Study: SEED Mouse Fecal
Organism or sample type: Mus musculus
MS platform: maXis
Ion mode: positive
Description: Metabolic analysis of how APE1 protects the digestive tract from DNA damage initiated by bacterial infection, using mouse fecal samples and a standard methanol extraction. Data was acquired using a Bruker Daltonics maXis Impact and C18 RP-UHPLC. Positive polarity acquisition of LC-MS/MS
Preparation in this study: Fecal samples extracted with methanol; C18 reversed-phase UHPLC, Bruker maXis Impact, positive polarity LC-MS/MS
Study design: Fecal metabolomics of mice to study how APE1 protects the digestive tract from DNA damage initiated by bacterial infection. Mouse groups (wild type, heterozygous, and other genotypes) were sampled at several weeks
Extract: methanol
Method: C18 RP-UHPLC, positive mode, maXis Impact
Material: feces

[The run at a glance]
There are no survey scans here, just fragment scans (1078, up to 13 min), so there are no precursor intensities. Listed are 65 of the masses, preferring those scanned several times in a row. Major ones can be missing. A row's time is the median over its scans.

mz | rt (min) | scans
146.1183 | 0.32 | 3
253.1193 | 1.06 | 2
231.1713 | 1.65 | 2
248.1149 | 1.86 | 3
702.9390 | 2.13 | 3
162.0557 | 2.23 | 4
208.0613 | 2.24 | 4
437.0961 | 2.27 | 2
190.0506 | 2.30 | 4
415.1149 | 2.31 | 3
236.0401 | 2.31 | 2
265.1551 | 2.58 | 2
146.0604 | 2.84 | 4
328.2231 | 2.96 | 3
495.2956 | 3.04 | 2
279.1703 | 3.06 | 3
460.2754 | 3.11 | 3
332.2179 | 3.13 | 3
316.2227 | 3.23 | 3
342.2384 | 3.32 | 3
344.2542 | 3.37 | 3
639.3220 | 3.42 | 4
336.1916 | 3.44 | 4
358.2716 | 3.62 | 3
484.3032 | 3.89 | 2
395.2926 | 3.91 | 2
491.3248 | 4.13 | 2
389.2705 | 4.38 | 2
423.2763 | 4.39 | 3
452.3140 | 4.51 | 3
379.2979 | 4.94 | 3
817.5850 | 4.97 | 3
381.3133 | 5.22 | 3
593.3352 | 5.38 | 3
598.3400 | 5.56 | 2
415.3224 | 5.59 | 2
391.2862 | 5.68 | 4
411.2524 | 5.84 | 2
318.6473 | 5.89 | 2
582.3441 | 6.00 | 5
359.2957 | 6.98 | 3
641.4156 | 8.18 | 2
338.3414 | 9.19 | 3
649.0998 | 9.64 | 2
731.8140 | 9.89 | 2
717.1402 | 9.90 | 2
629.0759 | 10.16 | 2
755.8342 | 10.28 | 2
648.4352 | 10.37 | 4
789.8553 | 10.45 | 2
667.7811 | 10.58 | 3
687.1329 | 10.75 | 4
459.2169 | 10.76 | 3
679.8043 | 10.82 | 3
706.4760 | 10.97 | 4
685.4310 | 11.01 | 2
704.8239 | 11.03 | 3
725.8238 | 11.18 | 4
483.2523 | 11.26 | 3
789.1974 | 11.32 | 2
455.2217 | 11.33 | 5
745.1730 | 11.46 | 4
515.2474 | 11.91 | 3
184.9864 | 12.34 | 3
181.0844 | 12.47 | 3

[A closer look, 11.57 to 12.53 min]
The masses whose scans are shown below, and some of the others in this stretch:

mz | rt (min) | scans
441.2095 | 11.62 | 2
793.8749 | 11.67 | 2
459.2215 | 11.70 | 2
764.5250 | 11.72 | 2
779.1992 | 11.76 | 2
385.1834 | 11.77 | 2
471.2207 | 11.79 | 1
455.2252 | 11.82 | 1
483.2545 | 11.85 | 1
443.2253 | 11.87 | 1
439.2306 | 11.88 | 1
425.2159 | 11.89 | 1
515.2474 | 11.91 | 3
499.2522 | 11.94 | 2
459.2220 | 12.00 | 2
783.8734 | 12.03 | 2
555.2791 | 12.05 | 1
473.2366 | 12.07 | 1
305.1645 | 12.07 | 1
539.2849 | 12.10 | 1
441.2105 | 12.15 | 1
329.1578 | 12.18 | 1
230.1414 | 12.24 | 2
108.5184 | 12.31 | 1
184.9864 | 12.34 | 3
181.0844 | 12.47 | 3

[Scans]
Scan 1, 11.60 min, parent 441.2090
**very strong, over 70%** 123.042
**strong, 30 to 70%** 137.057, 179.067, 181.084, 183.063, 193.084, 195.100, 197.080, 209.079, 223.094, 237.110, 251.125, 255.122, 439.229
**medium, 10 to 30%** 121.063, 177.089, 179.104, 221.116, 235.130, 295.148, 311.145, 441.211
C20H34NaO9+; most likely C20H34O9 as [M+Na]+. No structure assigned. A better scan would help confirm this. Estimated probability 0.78.
Fragment ions:
121.063 C6H10NaO+
123.042 C5H8NaO2+
137.057 C6H10NaO2+
177.089 C9H14NaO2+
181.084 C8H14NaO3+
193.084 C9H14NaO3+
195.100 C9H16NaO3+
197.080 C8H14NaO4+
209.079 C9H14NaO4+
221.116 C11H18NaO3+
223.094 C10H16NaO4+
237.110 C11H18NaO4+
255.122 C11H20NaO5+ (loss of C9H14O4)
441.211 C20H34NaO9+ (precursor)

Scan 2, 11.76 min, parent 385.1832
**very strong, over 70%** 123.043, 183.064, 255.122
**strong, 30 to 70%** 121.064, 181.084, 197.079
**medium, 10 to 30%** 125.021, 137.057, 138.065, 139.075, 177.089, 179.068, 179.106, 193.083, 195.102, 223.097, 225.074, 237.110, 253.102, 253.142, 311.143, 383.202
Tentative composition C17H30NaO8+. Estimated probability 0.60.
Fragment ions:
121.064 C6H10NaO+
123.043 C5H8NaO2+
137.057 C6H10NaO2+
139.075 C6H12NaO2+
177.089 C9H14NaO2+
179.068 C8H12NaO3+
179.106 C9H16NaO2+
181.084 C8H14NaO3+
183.064 C7H12NaO4+
197.079 C8H14NaO4+ (loss of C9H16O4)
223.097 C10H16NaO4+ (loss of C7H14O4)
225.074 C9H14NaO5+ (loss of C8H16O3)
253.142 C12H22NaO4+ (loss of C5H8O4)
255.122 C11H20NaO5+ (loss of C6H10O3)

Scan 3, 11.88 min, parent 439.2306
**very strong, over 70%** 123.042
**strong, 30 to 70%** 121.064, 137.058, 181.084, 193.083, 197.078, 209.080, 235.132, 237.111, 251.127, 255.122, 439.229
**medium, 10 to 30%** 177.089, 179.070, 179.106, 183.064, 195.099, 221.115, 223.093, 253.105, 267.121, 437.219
No formula scored well. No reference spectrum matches.

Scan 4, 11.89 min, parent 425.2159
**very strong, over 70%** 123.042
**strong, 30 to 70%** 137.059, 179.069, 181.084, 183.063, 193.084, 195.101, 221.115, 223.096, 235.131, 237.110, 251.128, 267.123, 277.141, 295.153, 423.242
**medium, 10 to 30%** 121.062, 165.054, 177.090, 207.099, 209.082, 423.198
C20H34NaO8+; most likely C20H34O8 as [M+Na]+. No structure assigned. A better scan would help confirm this. Estimated probability 0.74.
Fragment ions:
121.062 C6H10NaO+
123.042 C5H8NaO2+
137.059 C6H10NaO2+
165.054 C7H10NaO3+
177.090 C9H14NaO2+
179.069 C8H12NaO3+
181.084 C8H14NaO3+
183.063 C7H12NaO4+
193.084 C9H14NaO3+
195.101 C9H16NaO3+
209.082 C11H13O4+
223.096 C10H16NaO4+
235.131 C12H20NaO3+ (loss of C8H14O5)
237.110 C11H18NaO4+ (loss of C9H16O4)
251.128 C12H20NaO4+ (loss of C8H14O4)
267.123 C12H20NaO5+ (loss of C8H14O3)
295.153 C14H24NaO5+ (loss of C6H10O3)

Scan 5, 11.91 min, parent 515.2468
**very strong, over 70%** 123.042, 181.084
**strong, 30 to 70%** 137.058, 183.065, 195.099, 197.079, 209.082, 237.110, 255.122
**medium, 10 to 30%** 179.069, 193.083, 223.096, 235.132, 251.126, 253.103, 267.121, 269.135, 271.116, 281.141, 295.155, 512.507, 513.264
Tentative composition C21H35N6O9+. The call may need more than this one scan. Estimated probability 0.69.
Fragment ions:
179.069 C6H7N6O+
209.082 C11H13O4+
223.096 C8H11N6O2+
255.122 C9H15N6O3+

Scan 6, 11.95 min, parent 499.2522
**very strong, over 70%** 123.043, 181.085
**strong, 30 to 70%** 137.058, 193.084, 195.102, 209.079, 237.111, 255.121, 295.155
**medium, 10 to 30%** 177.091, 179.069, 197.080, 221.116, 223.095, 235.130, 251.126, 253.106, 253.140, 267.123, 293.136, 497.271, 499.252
Tentative composition C23H40NaO10+. A better scan would help confirm this. Estimated probability 0.72.
Fragment ions:
123.043 C5H8NaO2+
137.058 C6H10NaO2+
177.091 C9H14NaO2+
179.069 C8H12NaO3+
181.085 C8H14NaO3+
195.102 C9H16NaO3+
197.080 C8H14NaO4+
209.079 C9H14NaO4+
221.116 C11H18NaO3+
223.095 C10H16NaO4+
237.111 C11H18NaO4+
251.126 C12H20NaO4+
253.106 C11H18NaO5+
255.121 C11H20NaO5+
499.252 C23H40NaO10+ (precursor)

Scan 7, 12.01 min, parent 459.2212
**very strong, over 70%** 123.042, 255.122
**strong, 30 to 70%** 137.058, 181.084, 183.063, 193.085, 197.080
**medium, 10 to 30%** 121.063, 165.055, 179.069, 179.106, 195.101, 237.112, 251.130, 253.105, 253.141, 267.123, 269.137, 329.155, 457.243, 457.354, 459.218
Tentative composition C20H36NaO10+. This ion alone may not settle the call. Estimated probability 0.80.
Fragment ions:
121.063 C6H10NaO+
123.042 C5H8NaO2+
137.058 C6H10NaO2+
179.069 C8H12NaO3+
179.106 C9H16NaO2+
181.084 C8H14NaO3+
183.063 C7H12NaO4+
193.085 C9H14NaO3+
195.101 C9H16NaO3+
197.080 C8H14NaO4+
237.112 C11H18NaO4+
251.130 C14H19O4+
253.105 C11H18NaO5+
253.141 C12H22NaO4+
255.122 C11H20NaO5+
267.123 C12H20NaO5+ (loss of C8H16O5)
269.137 C12H22NaO5+ (loss of C8H14O5)
459.218 C20H36NaO10+ (precursor)

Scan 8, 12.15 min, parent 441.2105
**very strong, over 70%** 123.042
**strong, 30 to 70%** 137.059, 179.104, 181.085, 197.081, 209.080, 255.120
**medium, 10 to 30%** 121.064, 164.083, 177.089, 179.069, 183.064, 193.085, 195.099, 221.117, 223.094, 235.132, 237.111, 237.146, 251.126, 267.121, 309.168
C20H34NaO9+; most likely C20H34O9 as [M+Na]+. No structure assigned. A better scan would help confirm this. Estimated probability 0.72.
Fragment ions:
121.064 C6H10NaO+
123.042 C5H8NaO2+
137.059 C6H10NaO2+
179.069 C8H12NaO3+
181.085 C8H14NaO3+
183.064 C7H12NaO4+
193.085 C9H14NaO3+
197.081 C8H14NaO4+
209.080 C9H14NaO4+
235.132 C12H20NaO3+
237.111 C11H18NaO4+
251.126 C12H20NaO4+ (loss of C8H14O5)
267.121 C12H20NaO5+ (loss of C8H14O4)
309.168 C15H26NaO5+ (loss of C5H8O4)

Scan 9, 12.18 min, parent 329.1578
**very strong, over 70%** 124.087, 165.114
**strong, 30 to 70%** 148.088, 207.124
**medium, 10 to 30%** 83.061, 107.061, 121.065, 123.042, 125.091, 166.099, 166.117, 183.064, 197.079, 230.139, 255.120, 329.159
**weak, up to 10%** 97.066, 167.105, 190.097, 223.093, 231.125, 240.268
By mass alone: 148.088 C8H10N3+, 124.087 C6H10N3+, 97.066 C6H9O+, 83.061 C4H7N2+. No formula scored well. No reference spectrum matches.

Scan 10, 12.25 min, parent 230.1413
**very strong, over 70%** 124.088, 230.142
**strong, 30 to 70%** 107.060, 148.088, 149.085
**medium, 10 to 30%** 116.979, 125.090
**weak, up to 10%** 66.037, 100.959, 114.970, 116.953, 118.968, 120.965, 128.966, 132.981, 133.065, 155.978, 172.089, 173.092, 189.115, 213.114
Tentative composition C12H16N5+. A better scan would help confirm this. Estimated probability 0.81.
Fragment ions:
124.088 C6H10N3+ (loss of C6H6N2)
148.088 C8H10N3+ (loss of C4H6N2)
172.089 C10H10N3+ (loss of C2H6N2)
189.115 C10H13N4+ (loss of C2H3N)
213.114 C12H13N4+ (loss of NH3)
230.142 C12H16N5+ (precursor)

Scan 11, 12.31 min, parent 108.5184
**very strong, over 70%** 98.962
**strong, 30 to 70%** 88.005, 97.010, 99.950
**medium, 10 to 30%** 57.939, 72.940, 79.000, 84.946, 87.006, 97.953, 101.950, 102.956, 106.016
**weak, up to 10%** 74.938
Reads as inorganic or metal-containing ion. Estimated probability 0.80.

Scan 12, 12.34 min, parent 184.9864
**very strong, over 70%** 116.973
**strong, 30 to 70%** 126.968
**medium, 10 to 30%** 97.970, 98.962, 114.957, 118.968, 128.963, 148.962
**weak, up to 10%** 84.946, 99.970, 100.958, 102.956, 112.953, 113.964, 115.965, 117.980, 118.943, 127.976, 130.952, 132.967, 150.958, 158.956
Reads as inorganic or metal-containing ion. Estimated probability 0.80.

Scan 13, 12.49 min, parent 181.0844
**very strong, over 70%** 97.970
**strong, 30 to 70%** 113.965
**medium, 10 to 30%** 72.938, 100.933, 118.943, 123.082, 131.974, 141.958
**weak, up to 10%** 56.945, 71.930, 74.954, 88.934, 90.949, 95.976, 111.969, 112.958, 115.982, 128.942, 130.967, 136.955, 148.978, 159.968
Reads as inorganic or metal-containing ion. Estimated probability 0.80.

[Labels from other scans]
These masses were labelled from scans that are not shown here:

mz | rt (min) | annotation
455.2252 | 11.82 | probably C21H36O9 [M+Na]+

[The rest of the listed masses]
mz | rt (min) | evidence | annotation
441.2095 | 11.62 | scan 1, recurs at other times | probably C20H34O9 [M+Na]+ (perhaps background, or a peak's tail)
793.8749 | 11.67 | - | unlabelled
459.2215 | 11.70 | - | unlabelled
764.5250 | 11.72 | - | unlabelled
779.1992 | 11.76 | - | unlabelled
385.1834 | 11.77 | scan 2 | tentatively C17H30NaO8+
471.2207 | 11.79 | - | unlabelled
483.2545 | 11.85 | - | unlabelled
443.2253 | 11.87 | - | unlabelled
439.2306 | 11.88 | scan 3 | unlabelled
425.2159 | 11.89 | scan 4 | probably C20H34O8 [M+Na]+
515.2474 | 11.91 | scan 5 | tentatively C21H35N6O9+
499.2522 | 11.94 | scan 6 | tentatively C23H40NaO10+
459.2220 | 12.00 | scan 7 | tentatively C20H36NaO10+
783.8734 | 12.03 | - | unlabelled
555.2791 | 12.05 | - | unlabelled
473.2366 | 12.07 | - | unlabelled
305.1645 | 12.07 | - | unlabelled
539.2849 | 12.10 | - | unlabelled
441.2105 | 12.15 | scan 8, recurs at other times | probably C20H34O9 [M+Na]+ (perhaps background, or a peak's tail)
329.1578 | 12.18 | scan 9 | unlabelled
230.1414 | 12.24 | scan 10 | tentatively C12H16N5+
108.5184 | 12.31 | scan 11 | probably an inorganic or metal-containing ion
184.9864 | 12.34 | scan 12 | probably an inorganic or metal-containing ion
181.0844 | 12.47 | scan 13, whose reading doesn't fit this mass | unlabelled